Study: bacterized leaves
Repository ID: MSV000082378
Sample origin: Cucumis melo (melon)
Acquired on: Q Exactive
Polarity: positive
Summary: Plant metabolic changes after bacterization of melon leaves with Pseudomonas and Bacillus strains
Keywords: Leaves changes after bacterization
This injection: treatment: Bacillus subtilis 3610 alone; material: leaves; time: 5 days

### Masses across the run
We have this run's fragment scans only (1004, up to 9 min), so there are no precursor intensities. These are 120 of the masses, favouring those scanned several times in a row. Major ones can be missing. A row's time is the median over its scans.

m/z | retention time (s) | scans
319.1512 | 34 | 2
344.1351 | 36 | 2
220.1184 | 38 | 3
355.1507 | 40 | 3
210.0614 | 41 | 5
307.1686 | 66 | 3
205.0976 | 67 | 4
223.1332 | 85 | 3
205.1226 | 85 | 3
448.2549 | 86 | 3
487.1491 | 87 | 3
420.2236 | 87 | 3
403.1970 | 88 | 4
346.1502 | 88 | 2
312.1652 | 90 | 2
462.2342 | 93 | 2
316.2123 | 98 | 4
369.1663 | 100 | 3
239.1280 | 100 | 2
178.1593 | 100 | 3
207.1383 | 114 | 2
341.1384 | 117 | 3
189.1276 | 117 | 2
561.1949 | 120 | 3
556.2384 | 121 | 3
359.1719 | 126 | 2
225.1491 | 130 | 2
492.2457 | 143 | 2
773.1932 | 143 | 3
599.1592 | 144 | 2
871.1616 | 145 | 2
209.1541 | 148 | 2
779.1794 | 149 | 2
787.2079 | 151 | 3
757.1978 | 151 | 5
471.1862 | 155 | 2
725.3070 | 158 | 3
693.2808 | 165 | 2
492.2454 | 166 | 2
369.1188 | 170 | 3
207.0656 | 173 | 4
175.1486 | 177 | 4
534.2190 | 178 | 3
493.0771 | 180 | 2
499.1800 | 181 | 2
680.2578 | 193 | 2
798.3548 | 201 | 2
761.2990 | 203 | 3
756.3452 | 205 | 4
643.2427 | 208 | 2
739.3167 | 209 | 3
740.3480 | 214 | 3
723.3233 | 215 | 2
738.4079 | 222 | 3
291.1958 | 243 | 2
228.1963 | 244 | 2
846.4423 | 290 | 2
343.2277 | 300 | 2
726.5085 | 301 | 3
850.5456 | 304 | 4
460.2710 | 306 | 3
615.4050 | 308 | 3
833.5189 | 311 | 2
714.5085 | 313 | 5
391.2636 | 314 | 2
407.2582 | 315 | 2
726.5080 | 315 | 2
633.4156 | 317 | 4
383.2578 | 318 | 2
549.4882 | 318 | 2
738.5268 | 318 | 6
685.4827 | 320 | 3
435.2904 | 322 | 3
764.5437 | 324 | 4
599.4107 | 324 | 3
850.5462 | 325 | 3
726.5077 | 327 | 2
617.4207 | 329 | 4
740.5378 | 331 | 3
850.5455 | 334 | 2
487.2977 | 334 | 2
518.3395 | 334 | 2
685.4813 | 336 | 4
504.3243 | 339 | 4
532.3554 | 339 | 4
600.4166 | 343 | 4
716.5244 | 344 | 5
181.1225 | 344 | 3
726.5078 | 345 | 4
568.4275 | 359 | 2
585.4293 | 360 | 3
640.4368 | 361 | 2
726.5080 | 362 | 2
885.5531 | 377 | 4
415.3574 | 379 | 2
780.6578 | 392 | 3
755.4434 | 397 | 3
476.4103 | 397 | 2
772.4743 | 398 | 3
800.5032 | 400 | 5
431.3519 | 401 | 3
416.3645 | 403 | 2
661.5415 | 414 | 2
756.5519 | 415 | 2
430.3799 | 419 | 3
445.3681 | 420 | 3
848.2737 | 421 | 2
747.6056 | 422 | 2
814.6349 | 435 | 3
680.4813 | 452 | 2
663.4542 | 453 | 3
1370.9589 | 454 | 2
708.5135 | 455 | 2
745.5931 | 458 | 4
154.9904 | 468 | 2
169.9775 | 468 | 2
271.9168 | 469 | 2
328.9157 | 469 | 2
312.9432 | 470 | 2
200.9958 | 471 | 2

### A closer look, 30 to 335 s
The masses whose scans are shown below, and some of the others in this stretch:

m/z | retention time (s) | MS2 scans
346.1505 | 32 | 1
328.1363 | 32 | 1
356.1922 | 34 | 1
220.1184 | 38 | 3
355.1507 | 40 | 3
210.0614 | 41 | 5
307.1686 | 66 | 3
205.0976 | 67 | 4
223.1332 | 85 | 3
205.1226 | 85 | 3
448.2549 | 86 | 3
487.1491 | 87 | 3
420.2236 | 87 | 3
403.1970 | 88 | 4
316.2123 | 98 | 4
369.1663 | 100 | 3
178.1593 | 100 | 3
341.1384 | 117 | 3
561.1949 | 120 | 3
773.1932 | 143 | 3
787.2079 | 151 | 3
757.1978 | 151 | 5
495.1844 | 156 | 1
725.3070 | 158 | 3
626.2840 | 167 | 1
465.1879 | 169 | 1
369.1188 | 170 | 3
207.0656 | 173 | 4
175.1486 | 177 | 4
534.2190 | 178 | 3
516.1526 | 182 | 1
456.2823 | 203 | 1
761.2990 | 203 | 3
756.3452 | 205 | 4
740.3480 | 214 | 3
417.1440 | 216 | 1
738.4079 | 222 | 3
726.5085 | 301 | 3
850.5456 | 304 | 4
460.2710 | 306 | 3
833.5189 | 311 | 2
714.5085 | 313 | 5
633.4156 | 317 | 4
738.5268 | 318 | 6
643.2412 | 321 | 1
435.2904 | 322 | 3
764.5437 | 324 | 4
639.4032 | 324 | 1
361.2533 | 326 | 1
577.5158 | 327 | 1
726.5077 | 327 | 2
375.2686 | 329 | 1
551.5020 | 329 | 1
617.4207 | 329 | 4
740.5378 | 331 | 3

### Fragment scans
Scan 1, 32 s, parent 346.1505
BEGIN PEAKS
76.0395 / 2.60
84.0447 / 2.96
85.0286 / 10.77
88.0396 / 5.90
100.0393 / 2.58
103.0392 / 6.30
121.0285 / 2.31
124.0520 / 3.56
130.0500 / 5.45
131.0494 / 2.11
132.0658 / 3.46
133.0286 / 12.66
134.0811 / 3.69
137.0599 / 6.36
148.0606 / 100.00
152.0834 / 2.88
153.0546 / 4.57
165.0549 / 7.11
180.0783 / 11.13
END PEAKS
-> Ion formula probably C15H24NO8+. Another ion of the same compound would help confirm this. Estimated probability 0.71.
Peak assignments: m/z 180.0783 C10H12O3+• | m/z 165.0549 C9H9O3+ | m/z 153.0546 C8H9O3+ | m/z 148.0606 C5H10NO4+ | m/z 137.0599 C8H9O2+ | m/z 133.0286 C8H5O2+ | m/z 130.0500 C5H8NO3+ | m/z 103.0392 C4H7O3+ | m/z 88.0396 C3H6NO2+ | m/z 85.0286 C4H5O2+

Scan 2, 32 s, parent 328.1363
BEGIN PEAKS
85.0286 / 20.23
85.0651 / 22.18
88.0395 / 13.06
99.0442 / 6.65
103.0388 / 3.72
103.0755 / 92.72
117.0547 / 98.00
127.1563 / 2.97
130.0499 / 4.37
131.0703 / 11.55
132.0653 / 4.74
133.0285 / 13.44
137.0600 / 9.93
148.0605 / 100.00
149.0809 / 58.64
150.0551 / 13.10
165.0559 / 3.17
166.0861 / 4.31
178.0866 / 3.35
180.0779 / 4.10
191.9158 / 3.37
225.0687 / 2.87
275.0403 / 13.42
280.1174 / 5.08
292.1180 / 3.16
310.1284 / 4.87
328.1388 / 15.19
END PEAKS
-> Ranked ion formulas (unconfirmed): C13H23NNaO7+, score 0.17. By mass alone: 131.0703 C6H11O3+, 117.0547 C5H9O3+, 103.0755 C5H11O2+, 99.0442 C5H7O2+, 88.0395 C3H6NO2+, 85.0651 C5H9O+, 85.0286 C4H5O2+.

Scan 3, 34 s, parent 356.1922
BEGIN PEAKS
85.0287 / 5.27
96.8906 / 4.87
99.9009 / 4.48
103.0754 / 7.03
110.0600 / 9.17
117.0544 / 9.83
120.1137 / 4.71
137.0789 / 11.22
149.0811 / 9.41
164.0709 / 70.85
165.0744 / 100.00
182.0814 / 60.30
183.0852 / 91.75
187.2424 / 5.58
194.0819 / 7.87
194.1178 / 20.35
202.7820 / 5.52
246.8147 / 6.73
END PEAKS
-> By mass alone: 149.0811 C6H13O4+, 117.0544 C5H9O3+, 110.0600 C6H8NO+, 103.0754 C5H11O2+, 85.0287 C4H5O2+.

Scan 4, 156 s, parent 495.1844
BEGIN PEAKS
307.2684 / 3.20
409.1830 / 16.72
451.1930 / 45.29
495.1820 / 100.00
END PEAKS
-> Ion formula probably C22H32NaO11+. Estimated probability 0.88.
Peak assignments: m/z 495.1820 precursor | m/z 451.1930 C21H32NaO9+ (loss of CO2) | m/z 409.1830 C19H30NaO8+ (loss of C3H2O3)

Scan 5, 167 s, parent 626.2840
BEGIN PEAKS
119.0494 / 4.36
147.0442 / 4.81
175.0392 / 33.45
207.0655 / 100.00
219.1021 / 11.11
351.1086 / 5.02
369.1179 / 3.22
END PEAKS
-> Ion C30H44NO13+, likely [M+NH4]+ of C30H40O13; structure open. Estimated probability 0.86.
Peak assignments: m/z 351.1086 C17H19O8+ | m/z 219.1021 C13H15O3+ | m/z 207.0655 C11H11O4+ | m/z 175.0392 C10H7O3+ | m/z 147.0442 C9H7O2+ | m/z 119.0494 C8H7O+

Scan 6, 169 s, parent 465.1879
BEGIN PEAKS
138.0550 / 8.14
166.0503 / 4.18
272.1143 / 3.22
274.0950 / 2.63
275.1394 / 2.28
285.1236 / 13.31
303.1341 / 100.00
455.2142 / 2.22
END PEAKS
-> Ranked ion formulas (unconfirmed): C22H29N2O9+, score 0.69. If right, neutral C22H28N2O9, [M+H]+. Assuming C22H29N2O9+: assigned ions: 303.1341 C16H19N2O4+, 285.1236 C16H17N2O3+, 166.0503 C8H8NO3+, 138.0550 C7H8NO2+. Mass differences fit C6H10O5 to 303.1341, C6H12O6 to 285.1236.

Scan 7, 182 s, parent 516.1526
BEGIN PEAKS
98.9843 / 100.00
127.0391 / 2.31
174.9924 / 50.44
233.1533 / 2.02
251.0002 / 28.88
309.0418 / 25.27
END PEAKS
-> Unassigned.

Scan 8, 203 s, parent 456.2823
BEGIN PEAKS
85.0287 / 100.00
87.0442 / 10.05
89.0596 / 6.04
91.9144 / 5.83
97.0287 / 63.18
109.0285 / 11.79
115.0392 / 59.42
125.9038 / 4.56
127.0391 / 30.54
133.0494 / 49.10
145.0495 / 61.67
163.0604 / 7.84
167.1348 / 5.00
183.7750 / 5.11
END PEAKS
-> [M+NH4]+ of C20H38O10; a weak lead is CCCCCCCCOC1OC(COC2OC(C)C(O)C(O)C2O)C(O)C(O)C1O or something close to it. Estimated probability 0.52.
Peak assignments: m/z 163.0604 C6H11O5+ | m/z 145.0495 C6H9O4+ | m/z 133.0494 C5H9O4+ | m/z 127.0391 C6H7O3+ | m/z 115.0392 C5H7O3+ | m/z 109.0285 C6H5O2+ | m/z 97.0287 C5H5O2+ | m/z 89.0596 C4H9O2+ | m/z 87.0442 C4H7O2+ | m/z 85.0287 C4H5O2+

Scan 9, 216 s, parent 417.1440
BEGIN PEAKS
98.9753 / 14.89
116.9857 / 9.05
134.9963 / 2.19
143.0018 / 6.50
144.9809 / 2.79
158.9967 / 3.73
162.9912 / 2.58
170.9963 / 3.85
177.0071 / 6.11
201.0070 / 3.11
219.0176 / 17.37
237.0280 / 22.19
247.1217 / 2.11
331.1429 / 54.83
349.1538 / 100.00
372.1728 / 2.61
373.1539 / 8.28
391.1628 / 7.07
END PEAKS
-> Likely metal adduct ion. Estimated probability 0.74.

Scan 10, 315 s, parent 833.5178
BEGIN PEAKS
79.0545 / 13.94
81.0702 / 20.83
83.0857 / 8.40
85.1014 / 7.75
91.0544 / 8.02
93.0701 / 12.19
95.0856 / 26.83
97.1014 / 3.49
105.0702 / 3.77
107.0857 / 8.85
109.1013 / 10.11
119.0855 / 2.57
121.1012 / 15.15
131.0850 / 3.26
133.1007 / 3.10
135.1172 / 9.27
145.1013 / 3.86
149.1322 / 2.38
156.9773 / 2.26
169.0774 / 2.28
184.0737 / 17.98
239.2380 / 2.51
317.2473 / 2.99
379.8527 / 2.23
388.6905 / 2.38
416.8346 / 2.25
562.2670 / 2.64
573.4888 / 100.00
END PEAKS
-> A weak lead: PI 34:3, C43H77O13P, [M+H]+. Estimated probability 0.52.
Peak assignments: m/z 573.4888 C37H65O4+ | m/z 135.1172 C10H15+ | m/z 121.1012 C9H13+ | m/z 109.1013 C8H13+ | m/z 107.0857 C8H11+ | m/z 95.0856 C7H11+ | m/z 93.0701 C7H9+ | m/z 91.0544 C7H7+ | m/z 85.1014 C6H13+ | m/z 83.0857 C6H11+ | m/z 81.0702 C6H9+ | m/z 79.0545 C6H7+

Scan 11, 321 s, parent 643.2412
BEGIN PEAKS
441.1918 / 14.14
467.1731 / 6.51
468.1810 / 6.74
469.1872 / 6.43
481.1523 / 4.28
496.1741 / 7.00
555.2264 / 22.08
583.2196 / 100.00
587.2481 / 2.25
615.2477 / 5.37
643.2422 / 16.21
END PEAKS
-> Ion C34H35N4O9+, likely [M+H]+ of C34H34N4O9; structure open. Estimated probability 0.84.
Peak assignments: m/z 643.2422 precursor | m/z 615.2477 C33H35N4O8+ (loss of CO) | m/z 583.2196 C32H31N4O7+ (loss of C2H4O2) | m/z 481.1523 C27H21N4O5+ | m/z 468.1810 C29H26NO5+ | m/z 467.1731 C27H23N4O4+

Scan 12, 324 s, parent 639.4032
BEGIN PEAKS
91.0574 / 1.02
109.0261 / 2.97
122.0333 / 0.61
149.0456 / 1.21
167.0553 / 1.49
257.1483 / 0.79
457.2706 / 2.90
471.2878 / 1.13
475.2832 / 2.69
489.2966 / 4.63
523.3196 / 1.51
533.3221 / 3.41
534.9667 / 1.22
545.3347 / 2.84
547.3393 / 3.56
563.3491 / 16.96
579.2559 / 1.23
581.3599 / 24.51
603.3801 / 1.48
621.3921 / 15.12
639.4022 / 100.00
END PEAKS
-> Ion C40H56NaO5+, likely [M+Na]+ of C40H56O5; structure open. Another ion of the same compound would help confirm this. Estimated probability 0.77.
Peak assignments: m/z 639.4022 precursor | m/z 621.3921 C40H54NaO4+ (loss of H2O) | m/z 581.3599 C37H50NaO4+ (loss of C3H6O) | m/z 563.3491 C37H48NaO3+ (loss of C3H8O2) | m/z 547.3393 C33H48NaO5+ (loss of C7H8) | m/z 533.3221 C32H46NaO5+ | m/z 523.3196 C34H44NaO3+ | m/z 489.2966 C30H42NaO4+ | m/z 471.2878 C30H40NaO3+ | m/z 457.2706 C29H38NaO3+ | m/z 149.0456 C5H9O5+ | m/z 109.0261 C4H6NaO2+

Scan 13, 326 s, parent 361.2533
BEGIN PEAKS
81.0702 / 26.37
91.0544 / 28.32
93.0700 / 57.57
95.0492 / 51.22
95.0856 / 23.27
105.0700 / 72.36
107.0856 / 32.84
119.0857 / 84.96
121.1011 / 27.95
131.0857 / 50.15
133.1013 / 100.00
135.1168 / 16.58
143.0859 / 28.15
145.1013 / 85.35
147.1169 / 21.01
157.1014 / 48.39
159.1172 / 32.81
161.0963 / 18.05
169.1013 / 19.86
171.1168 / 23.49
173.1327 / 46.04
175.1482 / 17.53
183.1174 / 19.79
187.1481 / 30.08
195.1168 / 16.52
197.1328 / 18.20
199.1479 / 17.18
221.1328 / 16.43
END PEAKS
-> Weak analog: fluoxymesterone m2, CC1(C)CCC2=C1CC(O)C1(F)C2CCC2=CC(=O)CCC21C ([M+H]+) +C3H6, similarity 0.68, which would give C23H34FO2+. Ranked ion formulas (unconfirmed): C26H33O+, score 0.89; C18H37N2O3S+, score 0.09. Assuming C26H33O+: assigned product ions: 221.1328 C17H17+, 199.1479 C15H19+, 197.1328 C15H17+, 195.1168 C15H15+, 187.1481 C14H19+, 183.1174 C14H15+, 175.1482 C13H19+, 173.1327 C13H17+, 171.1168 C13H15+, 169.1013 C13H13+, 161.0963 C11H13O+, 159.1172 C12H15+, 157.1014 C12H13+, 147.1169 C11H15+, 145.1013 C11H13+, 143.0859 C11H11+, 135.1168 C10H15+, 133.1013 C10H13+, 131.0857 C10H11+, 121.1011 C9H13+, 119.0857 C9H11+, 107.0856 C8H11+, 105.0700 C8H9+, 95.0856 C7H11+, 95.0492 C6H7O+, 93.0700 C7H9+, 91.0544 C7H7+, 81.0702 C6H9+.

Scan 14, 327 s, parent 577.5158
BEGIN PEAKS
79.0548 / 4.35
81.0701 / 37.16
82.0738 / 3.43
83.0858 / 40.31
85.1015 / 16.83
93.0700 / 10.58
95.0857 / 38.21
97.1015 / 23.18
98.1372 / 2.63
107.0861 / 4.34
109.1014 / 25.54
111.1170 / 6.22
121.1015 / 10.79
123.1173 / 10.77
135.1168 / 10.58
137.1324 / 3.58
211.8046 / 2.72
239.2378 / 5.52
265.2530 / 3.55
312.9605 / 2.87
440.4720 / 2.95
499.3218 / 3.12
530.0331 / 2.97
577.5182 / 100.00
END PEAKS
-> Ranked ion formulas (unconfirmed): C32H69N2O6+, score 0.67. Assuming C32H69N2O6+: peaks explained: 265.2530 C18H33O+, 239.2378 C16H31O+, 137.1324 C10H17+, 135.1168 C10H15+, 123.1173 C9H15+, 121.1015 C9H13+, 111.1170 C8H15+, 109.1014 C8H13+, 107.0861 C8H11+, 97.1015 C7H13+, 95.0857 C7H11+, 93.0700 C7H9+, 85.1015 C6H13+, 83.0858 C6H11+, 81.0701 C6H9+, 79.0548 C6H7+.

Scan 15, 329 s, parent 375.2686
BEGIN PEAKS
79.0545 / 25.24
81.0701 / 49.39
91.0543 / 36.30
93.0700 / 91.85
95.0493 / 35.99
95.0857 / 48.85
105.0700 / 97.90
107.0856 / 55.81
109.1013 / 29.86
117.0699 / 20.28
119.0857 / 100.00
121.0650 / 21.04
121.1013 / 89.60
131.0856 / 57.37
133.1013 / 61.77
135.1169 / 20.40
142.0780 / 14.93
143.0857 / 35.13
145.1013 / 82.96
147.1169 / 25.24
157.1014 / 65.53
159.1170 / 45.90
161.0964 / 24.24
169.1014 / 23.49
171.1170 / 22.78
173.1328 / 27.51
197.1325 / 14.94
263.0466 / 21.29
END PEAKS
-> Ion formula probably C27H35O+. Estimated probability 0.74.
Peak assignments: m/z 197.1325 C15H17+ | m/z 173.1328 C13H17+ | m/z 171.1170 C13H15+ | m/z 169.1014 C13H13+ | m/z 161.0964 C11H13O+ | m/z 159.1170 C12H15+ | m/z 157.1014 C12H13+ | m/z 147.1169 C11H15+ | m/z 145.1013 C11H13+ | m/z 143.0857 C11H11+ | m/z 142.0780 C11H10+• | m/z 135.1169 C10H15+ | m/z 133.1013 C10H13+ | m/z 131.0856 C10H11+ | m/z 121.1013 C9H13+ | m/z 121.0650 C8H9O+ | m/z 119.0857 C9H11+ | m/z 117.0699 C9H9+ | m/z 109.1013 C8H13+ | m/z 107.0856 C8H11+ | m/z 105.0700 C8H9+ | m/z 95.0857 C7H11+ | m/z 95.0493 C6H7O+ | m/z 93.0700 C7H9+ | m/z 91.0543 C7H7+ | m/z 81.0701 C6H9+ | m/z 79.0545 C6H7+
Candidates, with the chance of each: 3-hydroxy-10'-apo-alpha-carotenal, CC(C=CC=O)=CC=CC=C(C)C=CC=C(C)C=CC1C(C)=CC(O)CC1(C)C as [M+H-H2O]+ (13%) | CC(C=CC=O)=CC=CC=C(C)C=CC=C(C)C=CC1C(C)=CC=CC1(C)C as [M+H]+ (in silico) (9%) | not listed (78%)

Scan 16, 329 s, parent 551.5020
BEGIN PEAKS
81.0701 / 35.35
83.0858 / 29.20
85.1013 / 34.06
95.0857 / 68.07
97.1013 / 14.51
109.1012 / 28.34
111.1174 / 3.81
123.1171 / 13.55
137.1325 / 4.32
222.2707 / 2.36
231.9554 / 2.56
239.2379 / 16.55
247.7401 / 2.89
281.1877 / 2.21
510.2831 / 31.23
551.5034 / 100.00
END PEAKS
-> Ion formula probably C35H67O4+. This scan alone may not settle the call. Estimated probability 0.82.
Peak assignments: m/z 551.5034 precursor | m/z 239.2379 C16H31O+ | m/z 137.1325 C10H17+ | m/z 123.1171 C9H15+ | m/z 111.1174 C8H15+ | m/z 109.1012 C8H13+ | m/z 97.1013 C7H13+ | m/z 95.0857 C7H11+ | m/z 85.1013 C6H13+ | m/z 83.0858 C6H11+ | m/z 81.0701 C6H9+

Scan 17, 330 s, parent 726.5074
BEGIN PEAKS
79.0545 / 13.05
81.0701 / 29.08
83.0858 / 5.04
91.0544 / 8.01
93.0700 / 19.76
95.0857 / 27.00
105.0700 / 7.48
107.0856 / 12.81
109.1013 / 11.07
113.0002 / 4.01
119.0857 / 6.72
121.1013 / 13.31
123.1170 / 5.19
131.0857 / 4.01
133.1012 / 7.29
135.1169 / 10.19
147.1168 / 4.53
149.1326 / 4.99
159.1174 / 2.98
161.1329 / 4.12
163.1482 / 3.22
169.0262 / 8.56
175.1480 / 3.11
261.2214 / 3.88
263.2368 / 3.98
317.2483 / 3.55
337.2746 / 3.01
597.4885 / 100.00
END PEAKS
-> [M+NH4]+ of C40H69O8P; a weak lead is CCC=CCC=CCC=CCCCCCCCC(=O)OC(COC(=O)CCCCCCCC=CCC=CCCCCC)COP(=O)(O)OC or something close to it. Estimated probability 0.66.
Peak assignments: m/z 169.0262 C4H10O5P+ | m/z 161.1329 C12H17+ | m/z 149.1326 C11H17+ | m/z 147.1168 C11H15+ | m/z 135.1169 C10H15+ | m/z 133.1012 C10H13+ | m/z 131.0857 C10H11+ | m/z 123.1170 C9H15+ | m/z 121.1013 C9H13+ | m/z 119.0857 C9H11+ | m/z 113.0002 CH6O4P+ | m/z 109.1013 C8H13+ | m/z 107.0856 C8H11+ | m/z 105.0700 C8H9+ | m/z 95.0857 C7H11+ | m/z 93.0700 C7H9+ | m/z 91.0544 C7H7+ | m/z 83.0858 C6H11+ | m/z 81.0701 C6H9+ | m/z 79.0545 C6H7+

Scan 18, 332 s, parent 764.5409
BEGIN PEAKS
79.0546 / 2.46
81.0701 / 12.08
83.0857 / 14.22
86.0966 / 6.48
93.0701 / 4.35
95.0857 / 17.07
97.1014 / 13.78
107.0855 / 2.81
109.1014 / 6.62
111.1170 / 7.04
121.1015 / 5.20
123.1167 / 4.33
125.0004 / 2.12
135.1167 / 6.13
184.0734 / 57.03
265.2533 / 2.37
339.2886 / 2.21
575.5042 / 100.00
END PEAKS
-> Ion formula probably C40H79NO10P+. Estimated probability 0.77.
Peak assignments: m/z 575.5042 C37H67O4+ | m/z 184.0734 C5H15NO4P+ | m/z 135.1167 C10H15+ | m/z 123.1167 C9H15+ | m/z 121.1015 C9H13+ | m/z 111.1170 C8H15+ | m/z 109.1014 C8H13+ | m/z 97.1014 C7H13+ | m/z 95.0857 C7H11+ | m/z 93.0701 C7H9+ | m/z 83.0857 C6H11+ | m/z 81.0701 C6H9+

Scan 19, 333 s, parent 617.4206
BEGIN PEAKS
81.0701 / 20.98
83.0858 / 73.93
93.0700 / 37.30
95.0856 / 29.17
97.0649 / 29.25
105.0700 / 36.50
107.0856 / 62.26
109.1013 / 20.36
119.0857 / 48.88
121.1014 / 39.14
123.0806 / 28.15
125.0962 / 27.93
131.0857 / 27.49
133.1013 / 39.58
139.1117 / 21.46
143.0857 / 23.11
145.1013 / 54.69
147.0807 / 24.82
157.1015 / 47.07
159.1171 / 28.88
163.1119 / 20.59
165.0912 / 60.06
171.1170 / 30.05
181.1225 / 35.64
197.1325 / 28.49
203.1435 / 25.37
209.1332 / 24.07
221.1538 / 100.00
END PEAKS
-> Ion formula probably C40H57O5+. Estimated probability 0.88.
Peak assignments: m/z 221.1538 C14H21O2+ | m/z 209.1332 C16H17+ | m/z 203.1435 C14H19O+ | m/z 197.1325 C15H17+ | m/z 181.1225 C11H17O2+ | m/z 171.1170 C13H15+ | m/z 165.0912 C10H13O2+ | m/z 163.1119 C11H15O+ | m/z 159.1171 C12H15+ | m/z 157.1015 C12H13+ | m/z 147.0807 C10H11O+ | m/z 145.1013 C11H13+ | m/z 143.0857 C11H11+ | m/z 139.1117 C9H15O+ | m/z 133.1013 C10H13+ | m/z 131.0857 C10H11+ | m/z 125.0962 C8H13O+ | m/z 123.0806 C8H11O+ | m/z 121.1014 C9H13+ | m/z 119.0857 C9H11+ | m/z 109.1013 C8H13+ | m/z 107.0856 C8H11+ | m/z 105.0700 C8H9+ | m/z 97.0649 C6H9O+ | m/z 95.0856 C7H11+ | m/z 93.0700 C7H9+ | m/z 83.0858 C6H11+ | m/z 81.0701 C6H9+

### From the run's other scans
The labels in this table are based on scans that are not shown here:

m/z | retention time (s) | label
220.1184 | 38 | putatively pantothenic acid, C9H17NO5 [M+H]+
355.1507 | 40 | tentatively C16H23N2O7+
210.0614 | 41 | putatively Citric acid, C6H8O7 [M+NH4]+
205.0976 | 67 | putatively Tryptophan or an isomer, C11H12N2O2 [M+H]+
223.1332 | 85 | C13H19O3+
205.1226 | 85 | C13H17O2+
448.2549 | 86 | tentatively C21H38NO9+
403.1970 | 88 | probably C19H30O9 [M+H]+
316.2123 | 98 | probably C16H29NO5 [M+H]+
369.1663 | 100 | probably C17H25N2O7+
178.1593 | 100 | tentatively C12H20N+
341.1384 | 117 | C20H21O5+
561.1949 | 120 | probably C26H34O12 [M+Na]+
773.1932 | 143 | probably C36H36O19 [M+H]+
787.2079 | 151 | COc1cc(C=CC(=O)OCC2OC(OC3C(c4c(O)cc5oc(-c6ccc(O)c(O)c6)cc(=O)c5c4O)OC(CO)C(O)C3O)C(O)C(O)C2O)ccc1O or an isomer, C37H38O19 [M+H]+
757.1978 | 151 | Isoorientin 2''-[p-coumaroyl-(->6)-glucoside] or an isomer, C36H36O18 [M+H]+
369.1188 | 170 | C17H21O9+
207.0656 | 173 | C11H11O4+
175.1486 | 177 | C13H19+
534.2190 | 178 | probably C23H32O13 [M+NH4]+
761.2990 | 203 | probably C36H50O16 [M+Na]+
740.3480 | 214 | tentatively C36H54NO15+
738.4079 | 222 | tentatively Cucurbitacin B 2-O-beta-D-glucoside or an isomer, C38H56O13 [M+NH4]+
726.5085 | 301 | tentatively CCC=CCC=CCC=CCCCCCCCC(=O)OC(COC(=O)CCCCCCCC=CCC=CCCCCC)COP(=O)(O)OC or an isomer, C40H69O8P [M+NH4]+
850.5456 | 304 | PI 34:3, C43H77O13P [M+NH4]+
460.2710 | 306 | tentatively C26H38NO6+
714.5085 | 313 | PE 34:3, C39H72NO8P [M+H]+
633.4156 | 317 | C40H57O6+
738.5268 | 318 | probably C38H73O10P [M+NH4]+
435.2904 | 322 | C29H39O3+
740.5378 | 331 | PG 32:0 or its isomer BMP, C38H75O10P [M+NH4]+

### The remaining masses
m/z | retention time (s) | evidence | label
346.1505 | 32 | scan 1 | tentatively C15H24NO8+
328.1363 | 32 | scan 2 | not assigned
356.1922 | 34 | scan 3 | not assigned
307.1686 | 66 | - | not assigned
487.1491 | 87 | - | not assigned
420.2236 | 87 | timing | probably [M+NH4]+ of the molecule that gives 403.1970 (C19H30O9)
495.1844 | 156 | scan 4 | tentatively C22H32NaO11+
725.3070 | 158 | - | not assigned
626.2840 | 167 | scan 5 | probably C30H40O13 [M+NH4]+
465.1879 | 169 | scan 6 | not assigned
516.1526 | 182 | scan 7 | not assigned
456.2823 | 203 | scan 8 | tentatively CCCCCCCCOC1OC(COC2OC(C)C(O)C(O)C2O)C(O)C(O)C1O or an isomer, C20H38O10 [M+NH4]+
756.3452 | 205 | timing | probably [M+NH4]+ of the molecule that gives 761.2990 (C36H50O16)
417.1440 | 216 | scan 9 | probably a metal adduct ion
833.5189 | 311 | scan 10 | tentatively PI 34:3, C43H77O13P [M+H]+
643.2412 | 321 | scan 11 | probably C34H34N4O9 [M+H]+
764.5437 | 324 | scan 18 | tentatively C40H79NO10P+
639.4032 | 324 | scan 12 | probably C40H56O5 [M+Na]+
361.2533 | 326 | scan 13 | not assigned
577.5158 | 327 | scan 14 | not assigned
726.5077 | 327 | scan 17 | tentatively CCC=CCC=CCC=CCCCCCCCC(=O)OC(COC(=O)CCCCCCCC=CCC=CCCCCC)COP(=O)(O)OC or an isomer, C40H69O8P [M+NH4]+
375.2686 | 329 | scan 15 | tentatively C27H35O+
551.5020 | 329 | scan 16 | tentatively C35H67O4+
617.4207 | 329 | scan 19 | tentatively C40H57O5+

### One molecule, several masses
- At 88 s, 2 masses probably come from one molecule, C19H30O9: 403.1970 [M+H]+ and 420.2236 [M+NH4]+.
- At 203 s, 2 masses probably come from one molecule, C36H50O16: 761.2990 [M+Na]+ and 756.3452 [M+NH4]+.